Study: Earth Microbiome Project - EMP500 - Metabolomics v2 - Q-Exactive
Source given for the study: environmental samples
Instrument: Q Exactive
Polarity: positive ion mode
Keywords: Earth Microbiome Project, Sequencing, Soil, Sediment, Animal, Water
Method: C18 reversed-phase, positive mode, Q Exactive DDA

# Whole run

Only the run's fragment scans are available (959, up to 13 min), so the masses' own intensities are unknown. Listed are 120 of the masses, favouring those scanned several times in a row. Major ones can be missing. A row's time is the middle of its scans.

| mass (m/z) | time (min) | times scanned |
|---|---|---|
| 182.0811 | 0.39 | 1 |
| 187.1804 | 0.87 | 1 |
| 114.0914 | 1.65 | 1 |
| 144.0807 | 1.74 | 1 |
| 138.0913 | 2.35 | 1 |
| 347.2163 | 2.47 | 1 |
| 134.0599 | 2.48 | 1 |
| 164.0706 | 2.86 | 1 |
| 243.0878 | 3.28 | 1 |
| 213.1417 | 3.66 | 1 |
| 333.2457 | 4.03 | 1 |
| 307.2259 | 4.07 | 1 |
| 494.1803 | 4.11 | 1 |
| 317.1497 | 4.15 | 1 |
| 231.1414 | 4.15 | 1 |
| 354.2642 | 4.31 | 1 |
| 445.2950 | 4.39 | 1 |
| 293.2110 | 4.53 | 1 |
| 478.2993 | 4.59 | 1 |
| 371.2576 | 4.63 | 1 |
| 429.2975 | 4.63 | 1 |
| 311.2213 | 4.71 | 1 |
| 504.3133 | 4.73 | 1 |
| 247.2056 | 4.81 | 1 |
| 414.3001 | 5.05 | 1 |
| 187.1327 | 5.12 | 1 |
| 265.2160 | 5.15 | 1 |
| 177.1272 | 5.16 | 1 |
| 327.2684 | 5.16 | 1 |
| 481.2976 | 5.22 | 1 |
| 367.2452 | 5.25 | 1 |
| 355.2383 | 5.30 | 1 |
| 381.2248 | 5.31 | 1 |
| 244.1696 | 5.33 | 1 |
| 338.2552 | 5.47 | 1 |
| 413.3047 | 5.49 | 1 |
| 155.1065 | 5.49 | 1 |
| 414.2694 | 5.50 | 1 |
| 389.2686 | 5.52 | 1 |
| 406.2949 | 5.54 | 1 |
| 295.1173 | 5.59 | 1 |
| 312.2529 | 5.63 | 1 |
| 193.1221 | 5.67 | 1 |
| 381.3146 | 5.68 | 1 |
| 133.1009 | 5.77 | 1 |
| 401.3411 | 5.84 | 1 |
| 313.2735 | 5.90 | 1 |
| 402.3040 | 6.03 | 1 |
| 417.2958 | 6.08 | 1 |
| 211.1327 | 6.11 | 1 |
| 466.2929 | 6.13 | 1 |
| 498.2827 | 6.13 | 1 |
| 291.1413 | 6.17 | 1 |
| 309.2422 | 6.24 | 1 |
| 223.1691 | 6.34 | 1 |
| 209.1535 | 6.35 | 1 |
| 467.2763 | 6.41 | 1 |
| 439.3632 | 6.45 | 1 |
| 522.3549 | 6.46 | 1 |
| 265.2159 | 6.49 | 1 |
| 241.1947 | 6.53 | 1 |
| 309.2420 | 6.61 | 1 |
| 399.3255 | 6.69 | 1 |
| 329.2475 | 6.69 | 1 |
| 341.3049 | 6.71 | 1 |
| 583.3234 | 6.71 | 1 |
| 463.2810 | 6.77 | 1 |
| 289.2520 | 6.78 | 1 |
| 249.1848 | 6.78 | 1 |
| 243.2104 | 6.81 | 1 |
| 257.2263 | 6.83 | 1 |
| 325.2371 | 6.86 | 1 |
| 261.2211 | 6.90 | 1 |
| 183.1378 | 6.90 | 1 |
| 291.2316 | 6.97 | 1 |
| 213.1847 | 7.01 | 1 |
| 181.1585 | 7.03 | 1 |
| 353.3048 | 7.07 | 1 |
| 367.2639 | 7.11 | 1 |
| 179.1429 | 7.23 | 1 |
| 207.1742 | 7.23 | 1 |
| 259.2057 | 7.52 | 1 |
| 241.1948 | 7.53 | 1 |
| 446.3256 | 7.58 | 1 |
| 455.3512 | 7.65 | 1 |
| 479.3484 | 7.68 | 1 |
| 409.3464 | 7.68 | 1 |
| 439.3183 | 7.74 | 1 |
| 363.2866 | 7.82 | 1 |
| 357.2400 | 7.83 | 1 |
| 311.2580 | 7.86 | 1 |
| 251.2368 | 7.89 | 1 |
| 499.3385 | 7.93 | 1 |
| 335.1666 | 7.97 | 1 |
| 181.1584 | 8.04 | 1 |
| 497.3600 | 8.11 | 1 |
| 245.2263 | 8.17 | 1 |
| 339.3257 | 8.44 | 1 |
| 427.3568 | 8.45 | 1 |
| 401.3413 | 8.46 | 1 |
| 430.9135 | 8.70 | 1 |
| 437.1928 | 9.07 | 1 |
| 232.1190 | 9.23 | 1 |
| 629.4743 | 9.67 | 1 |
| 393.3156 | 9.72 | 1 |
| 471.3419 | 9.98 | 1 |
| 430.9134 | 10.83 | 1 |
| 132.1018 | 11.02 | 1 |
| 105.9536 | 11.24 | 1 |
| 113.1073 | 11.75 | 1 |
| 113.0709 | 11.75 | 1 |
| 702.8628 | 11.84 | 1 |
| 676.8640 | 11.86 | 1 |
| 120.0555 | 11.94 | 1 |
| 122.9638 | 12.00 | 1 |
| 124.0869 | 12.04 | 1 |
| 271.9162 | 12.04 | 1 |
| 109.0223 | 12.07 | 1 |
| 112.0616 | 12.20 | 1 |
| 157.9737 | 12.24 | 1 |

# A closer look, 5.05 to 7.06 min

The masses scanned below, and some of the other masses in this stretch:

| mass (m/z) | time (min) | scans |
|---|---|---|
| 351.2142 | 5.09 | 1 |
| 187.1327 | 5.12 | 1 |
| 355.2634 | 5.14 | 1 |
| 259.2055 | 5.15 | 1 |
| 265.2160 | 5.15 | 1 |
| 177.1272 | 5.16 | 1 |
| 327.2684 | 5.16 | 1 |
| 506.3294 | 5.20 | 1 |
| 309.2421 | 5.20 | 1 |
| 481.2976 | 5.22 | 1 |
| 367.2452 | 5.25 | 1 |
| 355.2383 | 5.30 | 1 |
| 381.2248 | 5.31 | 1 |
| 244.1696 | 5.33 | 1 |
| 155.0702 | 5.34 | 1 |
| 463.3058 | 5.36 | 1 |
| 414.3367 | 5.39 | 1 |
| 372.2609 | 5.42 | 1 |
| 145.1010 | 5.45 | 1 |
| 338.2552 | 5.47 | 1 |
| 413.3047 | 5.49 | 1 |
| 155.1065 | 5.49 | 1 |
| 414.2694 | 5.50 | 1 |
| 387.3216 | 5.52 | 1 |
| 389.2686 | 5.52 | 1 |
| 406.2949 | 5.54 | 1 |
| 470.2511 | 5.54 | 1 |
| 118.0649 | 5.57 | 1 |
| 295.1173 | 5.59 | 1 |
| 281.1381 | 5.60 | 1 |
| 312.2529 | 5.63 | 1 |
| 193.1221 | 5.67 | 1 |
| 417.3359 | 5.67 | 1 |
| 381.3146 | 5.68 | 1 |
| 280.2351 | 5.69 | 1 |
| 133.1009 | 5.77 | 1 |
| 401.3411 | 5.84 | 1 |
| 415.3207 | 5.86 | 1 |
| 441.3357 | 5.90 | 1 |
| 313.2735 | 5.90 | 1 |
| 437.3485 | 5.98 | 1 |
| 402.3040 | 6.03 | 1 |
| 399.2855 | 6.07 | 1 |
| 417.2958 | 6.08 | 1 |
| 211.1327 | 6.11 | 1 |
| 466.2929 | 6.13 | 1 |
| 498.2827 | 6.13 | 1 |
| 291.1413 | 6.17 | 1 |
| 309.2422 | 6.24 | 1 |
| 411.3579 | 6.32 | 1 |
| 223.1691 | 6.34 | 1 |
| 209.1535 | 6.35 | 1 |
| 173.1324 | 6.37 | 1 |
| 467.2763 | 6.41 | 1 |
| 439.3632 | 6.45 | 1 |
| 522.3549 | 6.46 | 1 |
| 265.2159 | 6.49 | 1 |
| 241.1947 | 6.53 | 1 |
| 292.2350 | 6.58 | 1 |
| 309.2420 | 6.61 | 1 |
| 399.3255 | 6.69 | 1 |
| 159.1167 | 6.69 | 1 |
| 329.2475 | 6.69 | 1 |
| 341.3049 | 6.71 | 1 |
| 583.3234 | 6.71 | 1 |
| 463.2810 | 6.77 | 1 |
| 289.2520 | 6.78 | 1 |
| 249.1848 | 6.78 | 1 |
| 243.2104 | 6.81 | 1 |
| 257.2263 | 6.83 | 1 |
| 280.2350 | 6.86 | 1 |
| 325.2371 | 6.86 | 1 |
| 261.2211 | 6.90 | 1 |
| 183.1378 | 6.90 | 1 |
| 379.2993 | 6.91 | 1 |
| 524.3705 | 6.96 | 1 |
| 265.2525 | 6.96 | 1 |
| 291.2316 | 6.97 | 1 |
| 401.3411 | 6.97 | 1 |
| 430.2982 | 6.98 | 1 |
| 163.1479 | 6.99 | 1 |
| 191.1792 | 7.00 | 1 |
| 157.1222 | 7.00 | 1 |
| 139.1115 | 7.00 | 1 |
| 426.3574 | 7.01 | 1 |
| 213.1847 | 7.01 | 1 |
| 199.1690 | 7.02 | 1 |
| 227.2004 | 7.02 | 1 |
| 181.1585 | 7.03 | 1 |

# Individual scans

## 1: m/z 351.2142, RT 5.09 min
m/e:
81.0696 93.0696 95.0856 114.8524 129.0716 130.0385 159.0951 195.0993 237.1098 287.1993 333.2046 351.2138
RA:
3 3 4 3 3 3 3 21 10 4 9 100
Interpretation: Tentative composition C18H32NaO5+. Estimated probability 0.72.
Peak assignments: 81.0696 C6H9+ | 93.0696 C7H9+ | 95.0856 C7H11+ | 195.0993 C9H16NaO3+ (loss of C9H16O2) | 237.1098 C11H18NaO4+ (loss of C7H14O) | 351.2138 precursor

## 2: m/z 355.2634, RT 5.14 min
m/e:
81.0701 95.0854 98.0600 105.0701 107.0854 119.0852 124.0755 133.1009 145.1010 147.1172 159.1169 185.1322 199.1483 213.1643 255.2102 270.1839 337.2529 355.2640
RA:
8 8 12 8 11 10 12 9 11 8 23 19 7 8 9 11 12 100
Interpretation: C24H35O2+; most likely C24H38O4 as [M+H-2H2O]+. No structure assigned. Estimated probability 0.71. Likely class: Steroids and steroid derivatives.
Peak assignments: 81.0701 C6H9+ | 95.0854 C7H11+ | 105.0701 C8H9+ | 107.0854 C8H11+ | 119.0852 C9H11+ | 133.1009 C10H13+ | 145.1010 C11H13+ | 147.1172 C11H15+ | 159.1169 C12H15+ (loss of C12H20O2) | 185.1322 C14H17+ (loss of C10H18O2) | 199.1483 C15H19+ (loss of C9H16O2) | 213.1643 C16H21+ (loss of C8H14O2) | 255.2102 C19H27+ (loss of C5H8O2) | 337.2529 C24H33O+ (loss of H2O) | 355.2640 precursor
Possible structures for C24H38O4 [M+H-2H2O]+ (probability): Apocholic acid, CC(CCC(=O)O)C1CCC2=C3CCC4CC(O)CCC4(C)C3CC(O)C21C, p=0.10 | 7alpha,12alpha-Dihydroxy-5beta-chol-3-en-24-oic Acid, CC(CCC(=O)O)C1CCC2C3C(O)CC4C=CCCC4(C)C3CC(O)C12C, p=0.07 | 7alpha-hydroxy-3-oxo-5beta-cholan-24-oate, CC(CCC(=O)O)C1CCC2C3C(O)CC4CC(=O)CCC4(C)C3CCC12C, p=0.05 | not listed, p=0.78

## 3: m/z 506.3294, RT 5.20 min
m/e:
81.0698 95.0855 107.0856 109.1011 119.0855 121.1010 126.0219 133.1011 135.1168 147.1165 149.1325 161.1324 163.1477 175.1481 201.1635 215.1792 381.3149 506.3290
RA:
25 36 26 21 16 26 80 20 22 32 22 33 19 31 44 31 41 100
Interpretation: [M+H-2H2O]+ of C29H51NO6S; a weak lead is 3alpha,7alpha-dihydroxy-5beta-cholestan-26-oyl taurine, CC(CCCC(C)C1CCC2C3C(O)CC4CC(O)CCC4(C)C3CCC12C)C(=O)NCCS(=O)(=O)O or something close to it. Estimated probability 0.51. Likely class: Steroids and steroid derivatives.
Peak assignments: 81.0698 C6H9+ | 95.0855 C7H11+ | 107.0856 C8H11+ | 109.1011 C8H13+ | 119.0855 C9H11+ | 126.0219 C2H8NO3S+ | 133.1011 C10H13+ | 135.1168 C10H15+ | 147.1165 C11H15+ | 149.1325 C11H17+ | 161.1324 C12H17+ | 163.1477 C12H19+ | 175.1481 C13H19+ | 201.1635 C15H21+ | 215.1792 C16H23+ | 381.3149 C27H41O+ (loss of C2H7NO3S) | 506.3290 precursor
Possible structures for C29H51NO6S [M+H-2H2O]+ (probability): 3alpha,7alpha-dihydroxy-5beta-cholestan-26-oyl taurine, CC(CCCC(C)C1CCC2C3C(O)CC4CC(O)CCC4(C)C3CCC12C)C(=O)NCCS(=O)(=O)O, p=0.39 | not listed, p=0.61

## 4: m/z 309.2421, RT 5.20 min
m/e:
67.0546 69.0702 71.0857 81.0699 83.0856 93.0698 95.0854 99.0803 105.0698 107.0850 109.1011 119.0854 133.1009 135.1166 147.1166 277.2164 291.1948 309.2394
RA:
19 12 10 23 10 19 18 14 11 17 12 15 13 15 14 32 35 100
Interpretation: Losses from the precursor: CH4O to 277.2164. Fragments with one fitting formula: 147.1166 C11H15+, 135.1166 C10H15+, 133.1009 C10H13+, 119.0854 C9H11+, 109.1011 C8H13+, 107.0850 C8H11+, 105.0698 C8H9+, 99.0803 C6H11O+, 95.0854 C7H11+, 93.0698 C7H9+, 83.0856 C6H11+, 81.0699 C6H9+, 71.0857 C5H11+, 69.0702 C5H9+, 67.0546 C5H7+.

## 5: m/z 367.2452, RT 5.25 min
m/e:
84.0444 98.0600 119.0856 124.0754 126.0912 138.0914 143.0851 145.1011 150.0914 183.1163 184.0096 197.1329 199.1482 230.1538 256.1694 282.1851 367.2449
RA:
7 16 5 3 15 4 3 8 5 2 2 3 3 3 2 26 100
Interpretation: Tentative composition C19H36NaO5+. This ion alone may not settle the call.

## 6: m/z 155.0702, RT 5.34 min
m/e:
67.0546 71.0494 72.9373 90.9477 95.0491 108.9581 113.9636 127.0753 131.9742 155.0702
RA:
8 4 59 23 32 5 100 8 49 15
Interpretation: The ion is C8H11O3+. Much of the strong signal is not assigned to this ion.

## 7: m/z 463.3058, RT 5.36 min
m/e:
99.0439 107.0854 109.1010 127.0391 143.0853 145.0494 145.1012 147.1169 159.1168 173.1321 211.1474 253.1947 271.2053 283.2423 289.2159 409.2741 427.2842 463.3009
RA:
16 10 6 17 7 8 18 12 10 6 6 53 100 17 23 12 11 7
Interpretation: C27H43O6+; most likely C27H42O6 as [M+H]+. No structure assigned. Estimated probability 0.82.
Peak assignments: 99.0439 C5H7O2+ | 107.0854 C8H11+ | 109.1010 C8H13+ | 127.0391 C6H7O3+ | 143.0853 C11H11+ | 145.0494 C6H9O4+ | 145.1012 C11H13+ | 147.1169 C11H15+ | 159.1168 C12H15+ | 173.1321 C13H17+ | 211.1474 C16H19+ | 253.1947 C19H25+ | 271.2053 C19H27O+ (loss of C8H16O5) | 283.2423 C21H31+ (loss of C6H12O6) | 289.2159 C19H29O2+ (loss of C8H14O4) | 409.2741 C27H37O3+ (loss of 3 H2O) | 427.2842 C27H39O4+ (loss of 2 H2O) | 463.3009 precursor

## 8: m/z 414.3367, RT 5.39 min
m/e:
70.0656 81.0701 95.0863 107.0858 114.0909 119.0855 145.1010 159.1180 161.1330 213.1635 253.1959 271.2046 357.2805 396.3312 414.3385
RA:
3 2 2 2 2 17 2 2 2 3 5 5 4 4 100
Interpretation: Tentatively Solasodine, CC1CCC2(NC1)OC1CC3C4CC=C5CC(O)CCC5(C)C4CCC3(C)C1C2C (C27H43NO2, [M+H]+). Estimated probability 0.59. Likely class: Steroids and steroid derivatives.
Peak assignments: 70.0656 C4H8N+ | 81.0701 C6H9+ | 95.0863 C7H11+ | 107.0858 C8H11+ | 114.0909 C6H12NO+ | 119.0855 C9H11+ | 145.1010 C11H13+ | 161.1330 C12H17+ | 213.1635 C16H21+ | 253.1959 C19H25+ (loss of C8H19NO2) | 271.2046 C19H27O+ (loss of C8H17NO) | 414.3385 precursor
Possible structures for C27H43NO2 [M+H]+ (probability): Solasodine, CC1CCC2(NC1)OC1CC3C4CC=C5CC(O)CCC5(C)C4CCC3(C)C1C2C, p=0.59 | CC1=C(CCC(C)CN)OC2CC3C4CC=C5CC(O)CCC5(C)C4CCC3(C)C12, p=0.06 | CC1CCC2(NC1)OC1CC3C4CCC5CCC=C(O)C5(C)C4CCC3(C)C1C2C, p=0.06 | CC1CCC2(NC1)OC1CC3C4CC=C5CC(O)CCC5(C)C4CCC3C1(C)C2C, p=0.04 | CC1CCC2(NC1)OC1C(O)C3C4CC=C5CCCCC5(C)C4CCC3C1(C)C2C (in silico), p=0.03 | not listed, p=0.22

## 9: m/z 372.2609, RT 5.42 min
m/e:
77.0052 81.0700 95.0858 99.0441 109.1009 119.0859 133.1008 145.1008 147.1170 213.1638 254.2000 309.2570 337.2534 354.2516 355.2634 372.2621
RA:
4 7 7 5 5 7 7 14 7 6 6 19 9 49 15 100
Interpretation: Tentative composition C24H35O3+. What was isolated is the M+1 isotope of that ion.

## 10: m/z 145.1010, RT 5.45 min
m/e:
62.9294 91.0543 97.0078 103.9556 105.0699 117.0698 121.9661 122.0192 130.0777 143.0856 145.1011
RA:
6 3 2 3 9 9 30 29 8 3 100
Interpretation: The ion is C11H13+. A better scan would help confirm this.

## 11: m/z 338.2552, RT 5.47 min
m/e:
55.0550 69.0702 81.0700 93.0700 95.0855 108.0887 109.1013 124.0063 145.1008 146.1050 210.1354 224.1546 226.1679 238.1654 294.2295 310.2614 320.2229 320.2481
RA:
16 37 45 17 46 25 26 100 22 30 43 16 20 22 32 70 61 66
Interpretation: Losses from the precursor: CO to 310.2614. Fragments with one fitting formula: 145.1008 C11H13+, 109.1013 C8H13+, 95.0855 C7H11+, 93.0700 C7H9+, 81.0700 C6H9+, 69.0702 C5H9+.

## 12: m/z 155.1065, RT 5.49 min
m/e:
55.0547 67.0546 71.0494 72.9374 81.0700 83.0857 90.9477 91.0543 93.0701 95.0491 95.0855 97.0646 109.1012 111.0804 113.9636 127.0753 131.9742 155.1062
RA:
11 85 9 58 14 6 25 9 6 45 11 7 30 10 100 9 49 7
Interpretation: C9H15O2+; most likely C9H14O2 as [M+H]+. No structure assigned.

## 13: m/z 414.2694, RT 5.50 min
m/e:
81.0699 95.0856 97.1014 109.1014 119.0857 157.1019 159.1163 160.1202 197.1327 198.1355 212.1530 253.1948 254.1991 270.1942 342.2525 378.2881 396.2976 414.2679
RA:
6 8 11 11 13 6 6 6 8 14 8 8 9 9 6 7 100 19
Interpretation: Fragments with one fitting formula: 159.1163 C12H15+, 119.0857 C9H11+, 109.1014 C8H13+, 97.1014 C7H13+, 95.0856 C7H11+, 81.0699 C6H9+.

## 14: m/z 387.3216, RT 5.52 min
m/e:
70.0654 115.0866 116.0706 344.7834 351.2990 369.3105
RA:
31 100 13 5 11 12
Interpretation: [M+H]+ of C21H42N2O4; a weak lead is 3-hydroxyhexadecanoyl ornithine, CCCCCCCCCCCCCC(O)CC(=O)NC(CCCN)C(=O)O or something close to it. Estimated probability 0.56. Likely class: Carboxylic acids and derivatives.
Peak assignments: 70.0654 C4H8N+ | 115.0866 C5H11N2O+ | 116.0706 C5H10NO2+ | 369.3105 C21H41N2O3+ (loss of H2O)

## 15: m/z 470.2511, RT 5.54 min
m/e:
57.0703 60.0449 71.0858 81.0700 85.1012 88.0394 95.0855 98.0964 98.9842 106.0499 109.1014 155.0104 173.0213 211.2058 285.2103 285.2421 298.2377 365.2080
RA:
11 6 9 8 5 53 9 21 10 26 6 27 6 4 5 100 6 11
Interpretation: Tentatively the lipid LPS 14:0 (C20H40NO9P, [M+H]+). Estimated probability 0.58.
Peak assignments: 57.0703 C4H9+ | 60.0449 C2H6NO+ | 71.0858 C5H11+ | 81.0700 C6H9+ | 85.1012 C6H13+ | 88.0394 C3H6NO2+ | 95.0855 C7H11+ | 98.0964 C6H12N+ | 98.9842 H4O4P+ | 106.0499 C3H8NO3+ | 109.1014 C8H13+ | 155.0104 C3H8O5P+ | 173.0213 C3H10O6P+ | 211.2058 C14H27O+ | 285.2421 C17H33O3+ (loss of C3H8NO6P) | 298.2377 C17H32NO3+ (loss of C3H9O6P) | 365.2080 C17H34O6P+ (loss of C3H7NO3)

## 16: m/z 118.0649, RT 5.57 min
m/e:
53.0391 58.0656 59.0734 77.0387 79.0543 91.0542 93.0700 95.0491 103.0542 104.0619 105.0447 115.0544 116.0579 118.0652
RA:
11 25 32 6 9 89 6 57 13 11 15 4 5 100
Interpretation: The ion is C8H8N+.

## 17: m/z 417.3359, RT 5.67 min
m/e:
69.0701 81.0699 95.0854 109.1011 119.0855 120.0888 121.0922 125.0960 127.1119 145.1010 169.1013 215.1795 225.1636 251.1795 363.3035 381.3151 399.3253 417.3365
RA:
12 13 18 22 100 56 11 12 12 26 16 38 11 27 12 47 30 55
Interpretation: C27H45O3+; most likely C27H48O5 as [M+H-2H2O]+. No structure assigned. Estimated probability 0.81. Likely class: Steroids and steroid derivatives.
Peak assignments: 69.0701 C5H9+ | 81.0699 C6H9+ | 95.0854 C7H11+ | 109.1011 C8H13+ | 119.0855 C9H11+ | 125.0960 C8H13O+ | 127.1119 C8H15O+ | 145.1010 C11H13+ | 169.1013 C13H13+ | 215.1795 C16H23+ | 225.1636 C17H21+ | 363.3035 C27H39+ (loss of 3 H2O) | 381.3151 C27H41O+ (loss of 2 H2O) | 399.3253 C27H43O2+ (loss of H2O) | 417.3365 precursor
Possible structures for C27H48O5 [M+H-2H2O]+ (probability): CC(CO)CC(O)CC(C)C1CCC2C3C(O)CC4CC(O)CCC4(C)C3CC(O)C12C, p=0.06 | Latimerol, CC(CCCC(CO)CO)C1CCC2C3C(O)CC4CC(O)CCC4(C)C3CC(O)C12C, p=0.05 | 5beta-Bufol, CC(CCCC(C)(O)CO)C1CCC2C3C(O)CC4CC(O)CCC4(C)C3CC(O)C12C, p=0.04 | not listed, p=0.85

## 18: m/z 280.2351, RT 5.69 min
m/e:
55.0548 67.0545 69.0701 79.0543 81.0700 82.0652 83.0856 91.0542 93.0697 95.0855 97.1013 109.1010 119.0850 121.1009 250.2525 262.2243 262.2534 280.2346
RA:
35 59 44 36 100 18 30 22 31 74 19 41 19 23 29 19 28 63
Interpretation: The ion is C18H31O2+. Estimated probability 0.98. Likely class: Fatty Acyls. What was isolated is the M+1 isotope of that ion.

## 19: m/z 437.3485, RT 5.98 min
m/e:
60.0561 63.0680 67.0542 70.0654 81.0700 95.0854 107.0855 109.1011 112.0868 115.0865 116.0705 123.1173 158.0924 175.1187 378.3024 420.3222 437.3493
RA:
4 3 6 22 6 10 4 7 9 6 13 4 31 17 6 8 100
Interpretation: C24H45N4O3+; most likely C24H44N4O3 as [M+H]+. No structure assigned. Estimated probability 0.98. Likely class: Carboxylic acids and derivatives.
Peak assignments: 67.0542 C5H7+ | 70.0654 C4H8N+ | 81.0700 C6H9+ | 95.0854 C7H11+ | 107.0855 C8H11+ | 109.1011 C8H13+ | 112.0868 C5H10N3+ | 115.0865 C5H11N2O+ | 116.0705 C5H10NO2+ | 123.1173 C9H15+ | 158.0924 C6H12N3O2+ | 175.1187 C6H15N4O2+ | 420.3222 C24H42N3O3+ (loss of NH3) | 437.3493 precursor

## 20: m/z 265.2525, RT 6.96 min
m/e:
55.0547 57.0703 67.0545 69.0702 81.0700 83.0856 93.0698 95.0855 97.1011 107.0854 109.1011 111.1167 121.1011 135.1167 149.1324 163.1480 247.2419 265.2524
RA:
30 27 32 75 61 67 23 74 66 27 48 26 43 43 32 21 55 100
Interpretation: The ion is C18H33O+. Estimated probability 1.00. Likely class: Fatty Acyls.
Peak assignments: 55.0547 C4H7+ | 57.0703 C4H9+ | 67.0545 C5H7+ (loss of C13H26O) | 69.0702 C5H9+ (loss of C13H24O) | 81.0700 C6H9+ (loss of C12H24O) | 83.0856 C6H11+ (loss of C12H22O) | 93.0698 C7H9+ (loss of C11H24O) | 95.0855 C7H11+ (loss of C11H22O) | 97.1011 C7H13+ (loss of C11H20O) | 107.0854 C8H11+ (loss of C10H22O) | 109.1011 C8H13+ (loss of C10H20O) | 111.1167 C8H15+ (loss of C10H18O) | 135.1167 C10H15+ (loss of C8H18O) | 149.1324 C11H17+ (loss of C7H16O) | 163.1480 C12H19+ (loss of C6H14O) | 247.2419 C18H31+ (loss of H2O) | 265.2524 precursor

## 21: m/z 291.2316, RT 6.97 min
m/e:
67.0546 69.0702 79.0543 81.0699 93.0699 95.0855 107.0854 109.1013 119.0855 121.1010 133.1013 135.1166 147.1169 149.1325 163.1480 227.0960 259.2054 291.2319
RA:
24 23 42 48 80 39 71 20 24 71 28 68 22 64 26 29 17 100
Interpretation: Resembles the [M+H-H2O]+ spectrum of FA 18:3;O (m/z 277.2162); the precursor differs by +CH2. 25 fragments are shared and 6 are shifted. Ion formula C19H31O2+. Most simply one more CH2 (methylated form or homolog), position undetermined. The link is tentative.
Peak assignments: 67.0546 C5H7+ | 69.0702 C5H9+ | 79.0543 C6H7+ | 81.0699 C6H9+ | 93.0699 C7H9+ (loss of C12H22O2) | 95.0855 C7H11+ (loss of C12H20O2) | 107.0854 C8H11+ (loss of C11H20O2) | 109.1013 C8H13+ (loss of C11H18O2) | 119.0855 C9H11+ (loss of C10H20O2) | 133.1013 C10H13+ (loss of C9H18O2) | 135.1166 C10H15+ (loss of C9H16O2) | 147.1169 C11H15+ (loss of C8H16O2) | 149.1325 C11H17+ (loss of C8H14O2) | 163.1480 C12H19+ (loss of C7H12O2) | 291.2319 precursor

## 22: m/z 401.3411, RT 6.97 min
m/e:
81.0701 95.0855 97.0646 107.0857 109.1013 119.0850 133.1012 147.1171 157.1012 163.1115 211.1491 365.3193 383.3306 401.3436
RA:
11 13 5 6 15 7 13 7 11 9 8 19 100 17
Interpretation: The ion is C27H45O2+. Estimated probability 1.00. Likely class: Steroids and steroid derivatives.
Peak assignments: 81.0701 C6H9+ | 95.0855 C7H11+ | 97.0646 C6H9O+ | 107.0857 C8H11+ | 109.1013 C8H13+ | 119.0850 C9H11+ | 133.1012 C10H13+ | 147.1171 C11H15+ | 157.1012 C12H13+ | 163.1115 C11H15O+ | 365.3193 C27H41+ (loss of 2 H2O) | 383.3306 C27H43O+ (loss of H2O) | 401.3436 precursor

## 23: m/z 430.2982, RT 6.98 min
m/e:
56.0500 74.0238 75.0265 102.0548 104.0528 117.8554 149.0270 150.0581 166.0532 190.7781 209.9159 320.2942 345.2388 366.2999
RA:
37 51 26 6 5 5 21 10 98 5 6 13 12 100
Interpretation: C23H44NO4S+; most likely C23H43NO4S as [M+H]+. No structure assigned. Estimated probability 0.99. Likely class: Carboxylic acids and derivatives.
Peak assignments: 56.0500 C3H6N+ | 74.0238 C2H4NO2+ | 75.0265 C3H7S+ | 102.0548 C4H8NO2+ | 104.0528 C4H10NS+ | 149.0270 C5H9O3S+ | 150.0581 C5H12NO2S+ | 166.0532 C5H12NO3S+ | 320.2942 C21H38NO+ (loss of C2H6O3S) | 366.2999 C22H40NO3+ (loss of CH4OS)

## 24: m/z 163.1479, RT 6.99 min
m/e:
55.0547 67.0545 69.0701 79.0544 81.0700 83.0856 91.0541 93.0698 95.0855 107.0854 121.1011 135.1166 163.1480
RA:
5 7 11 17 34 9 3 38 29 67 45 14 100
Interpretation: The ion is C12H19+. May be an in-source fragment. Estimated probability 0.99.
Peak assignments: 55.0547 C4H7+ (loss of C8H12) | 67.0545 C5H7+ (loss of C7H12) | 69.0701 C5H9+ (loss of C7H10) | 79.0544 C6H7+ (loss of C6H12) | 81.0700 C6H9+ (loss of C6H10) | 83.0856 C6H11+ (loss of C6H8) | 91.0541 C7H7+ (loss of C5H12) | 93.0698 C7H9+ (loss of C5H10) | 95.0855 C7H11+ (loss of C5H8) | 107.0854 C8H11+ (loss of C4H8) | 135.1166 C10H15+ (loss of C2H4) | 163.1480 precursor

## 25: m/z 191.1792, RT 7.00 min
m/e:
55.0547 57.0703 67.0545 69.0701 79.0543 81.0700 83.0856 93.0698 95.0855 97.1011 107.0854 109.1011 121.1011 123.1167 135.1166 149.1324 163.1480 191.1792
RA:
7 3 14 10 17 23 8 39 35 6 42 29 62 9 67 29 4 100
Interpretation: The ion is C14H23+. Estimated probability 1.00.
Peak assignments: 55.0547 C4H7+ (loss of C10H16) | 57.0703 C4H9+ (loss of C10H14) | 67.0545 C5H7+ (loss of C9H16) | 69.0701 C5H9+ (loss of C9H14) | 79.0543 C6H7+ (loss of C8H16) | 81.0700 C6H9+ (loss of C8H14) | 83.0856 C6H11+ (loss of C8H12) | 93.0698 C7H9+ (loss of C7H14) | 95.0855 C7H11+ (loss of C7H12) | 97.1011 C7H13+ (loss of C7H10) | 107.0854 C8H11+ (loss of C6H12) | 109.1011 C8H13+ (loss of C6H10) | 123.1167 C9H15+ (loss of C5H8) | 135.1166 C10H15+ (loss of C4H8) | 149.1324 C11H17+ (loss of C3H6) | 163.1480 C12H19+ (loss of C2H4) | 191.1792 precursor

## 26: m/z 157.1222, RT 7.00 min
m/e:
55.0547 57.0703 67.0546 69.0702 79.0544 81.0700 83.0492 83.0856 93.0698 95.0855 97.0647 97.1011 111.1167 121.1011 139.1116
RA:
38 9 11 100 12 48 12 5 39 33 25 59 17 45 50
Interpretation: [M+H]+ of C9H16O2; a weak lead is Delta-nonalactone, CCCCC1CCCC(=O)O1 or something close to it. Estimated probability 0.50. Likely class: Lactones.
Peak assignments: 55.0547 C4H7+ (loss of C5H10O2) | 57.0703 C4H9+ (loss of C5H8O2) | 67.0546 C5H7+ (loss of C4H10O2) | 69.0702 C5H9+ (loss of C4H8O2) | 79.0544 C6H7+ | 81.0700 C6H9+ (loss of C3H8O2) | 83.0492 C5H7O+ (loss of C4H10O) | 83.0856 C6H11+ (loss of C3H6O2) | 93.0698 C7H9+ | 95.0855 C7H11+ (loss of C2H6O2) | 97.0647 C6H9O+ (loss of C3H8O) | 97.1011 C7H13+ (loss of C2H4O2) | 111.1167 C8H15+ (loss of CH2O2) | 139.1116 C9H15O+ (loss of H2O)
Possible structures for C9H16O2 [M+H]+ (probability): Delta-nonalactone, CCCCC1CCCC(=O)O1, p=0.14 | -Nonanolactone, CCCCCC1CCC(=O)O1, p=0.14 | 3-Methyl-4-octanolide, CCCCC1OC(=O)CC1C, p=0.05 | 4-Hydroxynonenal, CCCCCC(O)C=CC=O, p=0.03 | not listed, p=0.64

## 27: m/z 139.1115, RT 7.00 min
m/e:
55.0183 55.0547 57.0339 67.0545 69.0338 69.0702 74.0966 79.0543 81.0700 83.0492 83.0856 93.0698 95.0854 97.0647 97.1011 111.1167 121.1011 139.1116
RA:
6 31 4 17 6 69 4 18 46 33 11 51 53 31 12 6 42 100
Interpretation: Elutes with scan 26, and the two masses fit one molecule, C9H16O2, as [M+H]+ there and [M+H-H2O]+ here. That would make the ion C9H15O+.
Peak assignments: 55.0183 C3H3O+ (loss of C6H12) | 55.0547 C4H7+ (loss of C5H8O) | 57.0339 C3H5O+ (loss of C6H10) | 67.0545 C5H7+ (loss of C4H8O) | 69.0338 C4H5O+ (loss of C5H10) | 69.0702 C5H9+ (loss of C4H6O) | 79.0543 C6H7+ (loss of C3H8O) | 81.0700 C6H9+ (loss of C3H6O) | 83.0492 C5H7O+ (loss of C4H8) | 83.0856 C6H11+ (loss of C3H4O) | 93.0698 C7H9+ (loss of C2H6O) | 95.0854 C7H11+ (loss of C2H4O) | 97.0647 C6H9O+ (loss of C3H6) | 97.1011 C7H13+ (loss of C2H2O) | 111.1167 C8H15+ (loss of CO) | 139.1116 precursor

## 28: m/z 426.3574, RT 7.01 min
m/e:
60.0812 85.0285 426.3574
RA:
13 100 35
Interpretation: The ion is C25H48NO4+. Estimated probability 1.00. Likely class: Fatty Acyls.
Peak assignments: 60.0812 C3H10N+ | 85.0285 C4H5O2+ | 426.3574 precursor

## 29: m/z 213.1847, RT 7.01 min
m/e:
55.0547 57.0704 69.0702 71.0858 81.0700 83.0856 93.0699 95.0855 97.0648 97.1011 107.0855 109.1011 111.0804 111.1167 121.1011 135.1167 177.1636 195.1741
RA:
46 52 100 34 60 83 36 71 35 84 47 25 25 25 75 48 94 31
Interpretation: The ion is C13H25O2+. Estimated probability 1.00.
Peak assignments: 55.0547 C4H7+ (loss of C9H18O2) | 57.0704 C4H9+ (loss of C9H16O2) | 69.0702 C5H9+ (loss of C8H16O2) | 71.0858 C5H11+ (loss of C8H14O2) | 81.0700 C6H9+ (loss of C7H16O2) | 83.0856 C6H11+ (loss of C7H14O2) | 93.0699 C7H9+ | 95.0855 C7H11+ (loss of C6H14O2) | 97.0648 C6H9O+ (loss of C7H16O) | 97.1011 C7H13+ (loss of C6H12O2) | 107.0855 C8H11+ | 109.1011 C8H13+ (loss of C5H12O2) | 111.0804 C7H11O+ (loss of C6H14O) | 111.1167 C8H15+ (loss of C5H10O2) | 135.1167 C10H15+ | 177.1636 C13H21+ (loss of 2 H2O) | 195.1741 C13H23O+ (loss of H2O)
Possible structures (probability): 13-Hydroxytridecanoic acid, O=C(O)CCCCCCCCCCCCO as [M+H-H2O]+, p=0.04 | delta-Tridecalactone, CCCCCCCCC1CCCC(=O)O1 as [M+H]+, p=0.04 | 8-hydroxytridecanoic acid, CCCCCC(O)CCCCCCC(=O)O as [M+H-H2O]+, p=0.03 | not listed, p=0.89

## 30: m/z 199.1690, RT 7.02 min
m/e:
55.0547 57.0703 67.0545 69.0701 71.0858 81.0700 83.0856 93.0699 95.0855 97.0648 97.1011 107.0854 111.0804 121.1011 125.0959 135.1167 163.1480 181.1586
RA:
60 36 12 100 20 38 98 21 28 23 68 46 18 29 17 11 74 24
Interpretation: The ion is C12H23O2+. Estimated probability 1.00.
Peak assignments: 55.0547 C4H7+ (loss of C8H16O2) | 57.0703 C4H9+ (loss of C8H14O2) | 67.0545 C5H7+ (loss of C7H16O2) | 69.0701 C5H9+ (loss of C7H14O2) | 71.0858 C5H11+ (loss of C7H12O2) | 81.0700 C6H9+ (loss of C6H14O2) | 83.0856 C6H11+ (loss of C6H12O2) | 93.0699 C7H9+ | 95.0855 C7H11+ (loss of C5H12O2) | 97.0648 C6H9O+ (loss of C6H14O) | 97.1011 C7H13+ (loss of C5H10O2) | 107.0854 C8H11+ | 111.0804 C7H11O+ (loss of C5H12O) | 125.0959 C8H13O+ (loss of C4H10O) | 135.1167 C10H15+ | 163.1480 C12H19+ (loss of 2 H2O) | 181.1586 C12H21O+ (loss of H2O)

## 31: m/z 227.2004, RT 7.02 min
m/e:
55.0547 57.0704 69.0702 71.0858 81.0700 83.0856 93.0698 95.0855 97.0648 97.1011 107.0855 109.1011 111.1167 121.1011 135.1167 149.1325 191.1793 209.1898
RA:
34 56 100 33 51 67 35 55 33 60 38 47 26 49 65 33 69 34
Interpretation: The ion is C14H27O2+. Estimated probability 1.00.
Peak assignments: 55.0547 C4H7+ (loss of C10H20O2) | 57.0704 C4H9+ (loss of C10H18O2) | 69.0702 C5H9+ (loss of C9H18O2) | 71.0858 C5H11+ (loss of C9H16O2) | 81.0700 C6H9+ (loss of C8H18O2) | 83.0856 C6H11+ (loss of C8H16O2) | 93.0698 C7H9+ | 95.0855 C7H11+ (loss of C7H16O2) | 97.0648 C6H9O+ (loss of C8H18O) | 97.1011 C7H13+ (loss of C7H14O2) | 107.0855 C8H11+ | 109.1011 C8H13+ (loss of C6H14O2) | 111.1167 C8H15+ (loss of C6H12O2) | 149.1325 C11H17+ | 191.1793 C14H23+ (loss of 2 H2O) | 209.1898 C14H25O+ (loss of H2O)

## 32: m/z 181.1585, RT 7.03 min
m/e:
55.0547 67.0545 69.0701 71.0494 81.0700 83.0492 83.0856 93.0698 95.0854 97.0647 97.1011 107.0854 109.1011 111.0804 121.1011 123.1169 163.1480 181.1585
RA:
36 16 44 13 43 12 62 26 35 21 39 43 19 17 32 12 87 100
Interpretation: The ion is C12H21O+. Estimated probability 1.00.
Peak assignments: 55.0547 C4H7+ (loss of C8H14O) | 67.0545 C5H7+ (loss of C7H14O) | 69.0701 C5H9+ (loss of C7H12O) | 71.0494 C4H7O+ (loss of C8H14) | 81.0700 C6H9+ (loss of C6H12O) | 83.0492 C5H7O+ (loss of C7H14) | 83.0856 C6H11+ (loss of C6H10O) | 93.0698 C7H9+ (loss of C5H12O) | 95.0854 C7H11+ (loss of C5H10O) | 97.0647 C6H9O+ (loss of C6H12) | 97.1011 C7H13+ (loss of C5H8O) | 107.0854 C8H11+ (loss of C4H10O) | 109.1011 C8H13+ (loss of C4H8O) | 111.0804 C7H11O+ (loss of C5H10) | 123.1169 C9H15+ (loss of C3H6O) | 163.1480 C12H19+ (loss of H2O) | 181.1585 precursor

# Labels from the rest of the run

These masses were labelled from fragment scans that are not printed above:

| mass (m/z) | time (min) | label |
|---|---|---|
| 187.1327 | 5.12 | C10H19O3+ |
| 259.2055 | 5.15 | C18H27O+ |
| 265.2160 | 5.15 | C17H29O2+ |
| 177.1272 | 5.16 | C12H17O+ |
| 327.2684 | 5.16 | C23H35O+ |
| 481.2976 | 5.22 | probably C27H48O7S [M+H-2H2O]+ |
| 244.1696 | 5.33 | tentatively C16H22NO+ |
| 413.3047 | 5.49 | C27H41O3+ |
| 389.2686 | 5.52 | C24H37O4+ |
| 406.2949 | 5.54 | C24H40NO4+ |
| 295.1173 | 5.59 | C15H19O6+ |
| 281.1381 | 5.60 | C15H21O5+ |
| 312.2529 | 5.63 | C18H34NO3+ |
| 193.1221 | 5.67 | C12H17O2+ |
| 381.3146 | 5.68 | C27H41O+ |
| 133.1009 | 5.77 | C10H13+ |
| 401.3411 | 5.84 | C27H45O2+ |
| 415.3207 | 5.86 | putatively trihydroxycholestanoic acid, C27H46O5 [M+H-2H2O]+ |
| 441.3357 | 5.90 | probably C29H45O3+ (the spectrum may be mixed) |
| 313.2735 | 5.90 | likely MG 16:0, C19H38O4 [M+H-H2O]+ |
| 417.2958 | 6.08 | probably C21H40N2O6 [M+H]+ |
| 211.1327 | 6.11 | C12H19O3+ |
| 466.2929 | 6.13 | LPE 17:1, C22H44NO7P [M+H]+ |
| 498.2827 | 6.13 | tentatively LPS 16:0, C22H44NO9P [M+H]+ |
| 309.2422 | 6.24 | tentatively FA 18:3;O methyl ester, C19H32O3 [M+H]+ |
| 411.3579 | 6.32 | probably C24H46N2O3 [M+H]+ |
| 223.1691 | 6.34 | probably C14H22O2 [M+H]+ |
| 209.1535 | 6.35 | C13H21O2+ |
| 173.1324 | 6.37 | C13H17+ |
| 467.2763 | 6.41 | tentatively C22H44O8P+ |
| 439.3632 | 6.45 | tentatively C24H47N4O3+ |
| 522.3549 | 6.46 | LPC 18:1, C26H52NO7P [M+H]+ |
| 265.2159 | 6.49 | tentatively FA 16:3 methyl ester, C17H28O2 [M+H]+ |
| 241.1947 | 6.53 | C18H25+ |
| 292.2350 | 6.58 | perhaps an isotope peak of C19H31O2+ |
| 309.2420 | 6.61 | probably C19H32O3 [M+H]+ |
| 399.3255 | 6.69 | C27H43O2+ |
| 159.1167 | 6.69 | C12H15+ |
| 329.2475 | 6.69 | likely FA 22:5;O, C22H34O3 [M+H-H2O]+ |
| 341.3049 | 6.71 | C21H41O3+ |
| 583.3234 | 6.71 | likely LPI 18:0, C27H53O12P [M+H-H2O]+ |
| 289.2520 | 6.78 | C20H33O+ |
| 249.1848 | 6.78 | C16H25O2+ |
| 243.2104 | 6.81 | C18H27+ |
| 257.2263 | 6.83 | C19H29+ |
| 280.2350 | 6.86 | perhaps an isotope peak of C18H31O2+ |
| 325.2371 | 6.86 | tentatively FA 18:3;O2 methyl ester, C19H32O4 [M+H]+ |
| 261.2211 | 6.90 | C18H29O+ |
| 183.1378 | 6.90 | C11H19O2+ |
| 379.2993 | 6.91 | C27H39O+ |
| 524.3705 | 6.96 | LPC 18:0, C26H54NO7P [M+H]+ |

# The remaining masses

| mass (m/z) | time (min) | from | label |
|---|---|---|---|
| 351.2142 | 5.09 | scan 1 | tentatively C18H32NaO5+ |
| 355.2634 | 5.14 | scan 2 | probably C24H38O4 [M+H-2H2O]+ |
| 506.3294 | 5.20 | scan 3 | tentatively 3alpha,7alpha-dihydroxy-5beta-cholestan-26-oyl taurine or an isomer, C29H51NO6S [M+H-2H2O]+ |
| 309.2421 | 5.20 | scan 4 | no label |
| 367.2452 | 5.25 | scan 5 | tentatively C19H36NaO5+ |
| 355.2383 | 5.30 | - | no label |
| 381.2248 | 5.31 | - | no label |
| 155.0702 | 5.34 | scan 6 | probably C8H11O3+ (the spectrum may be mixed) |
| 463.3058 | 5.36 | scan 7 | probably C27H42O6 [M+H]+ |
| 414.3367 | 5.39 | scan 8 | tentatively Solasodine, C27H43NO2 [M+H]+ |
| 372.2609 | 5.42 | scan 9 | perhaps an isotope peak of C24H35O3+ |
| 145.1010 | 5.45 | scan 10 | probably C11H13+ |
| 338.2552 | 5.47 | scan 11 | no label |
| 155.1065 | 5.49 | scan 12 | probably C9H14O2 [M+H]+ |
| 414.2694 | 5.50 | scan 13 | no label |
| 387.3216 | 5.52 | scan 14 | tentatively 3-hydroxyhexadecanoyl ornithine or an isomer, C21H42N2O4 [M+H]+ |
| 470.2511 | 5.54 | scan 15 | tentatively LPS 14:0, C20H40NO9P [M+H]+ |
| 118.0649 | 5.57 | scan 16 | probably C8H8N+ |
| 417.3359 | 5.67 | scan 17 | probably C27H48O5 [M+H-2H2O]+ |
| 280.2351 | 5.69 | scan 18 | perhaps an isotope peak of C18H31O2+ |
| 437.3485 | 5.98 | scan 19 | probably C24H44N4O3 [M+H]+ |
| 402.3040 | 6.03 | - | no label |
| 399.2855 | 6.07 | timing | probably [M+H-H2O]+ of the molecule that gives 417.2958 (C21H40N2O6) |
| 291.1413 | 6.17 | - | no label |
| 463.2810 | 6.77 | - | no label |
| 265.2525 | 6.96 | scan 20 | C18H33O+ |
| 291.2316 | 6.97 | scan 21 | C19H31O2+ |
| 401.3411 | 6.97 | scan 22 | C27H45O2+ |
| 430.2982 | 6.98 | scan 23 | probably C23H43NO4S [M+H]+ |
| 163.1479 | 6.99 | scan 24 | C12H19+ |
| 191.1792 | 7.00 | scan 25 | C14H23+ |
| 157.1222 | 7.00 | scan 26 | tentatively Delta-nonalactone or an isomer, C9H16O2 [M+H]+ |
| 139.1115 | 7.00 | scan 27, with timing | probably [M+H-H2O]+ of the molecule that gives 157.1222 (tentatively Delta-nonalactone or an isomer) |
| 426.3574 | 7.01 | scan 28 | C25H48NO4+ |
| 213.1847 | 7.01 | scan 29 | C13H25O2+ |
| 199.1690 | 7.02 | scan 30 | C12H23O2+ |
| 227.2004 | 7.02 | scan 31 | C14H27O2+ |
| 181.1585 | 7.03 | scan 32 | C12H21O+ |

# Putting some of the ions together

- At 6.08 min, 2 masses probably come from one molecule, C21H40N2O6: 417.2958 [M+H]+ and 399.2855 [M+H-H2O]+.
- At 7.00 min, 2 masses probably come from one molecule, tentatively Delta-nonalactone or an isomer (C9H16O2): 157.1222 [M+H]+ and 139.1115 [M+H-H2O]+.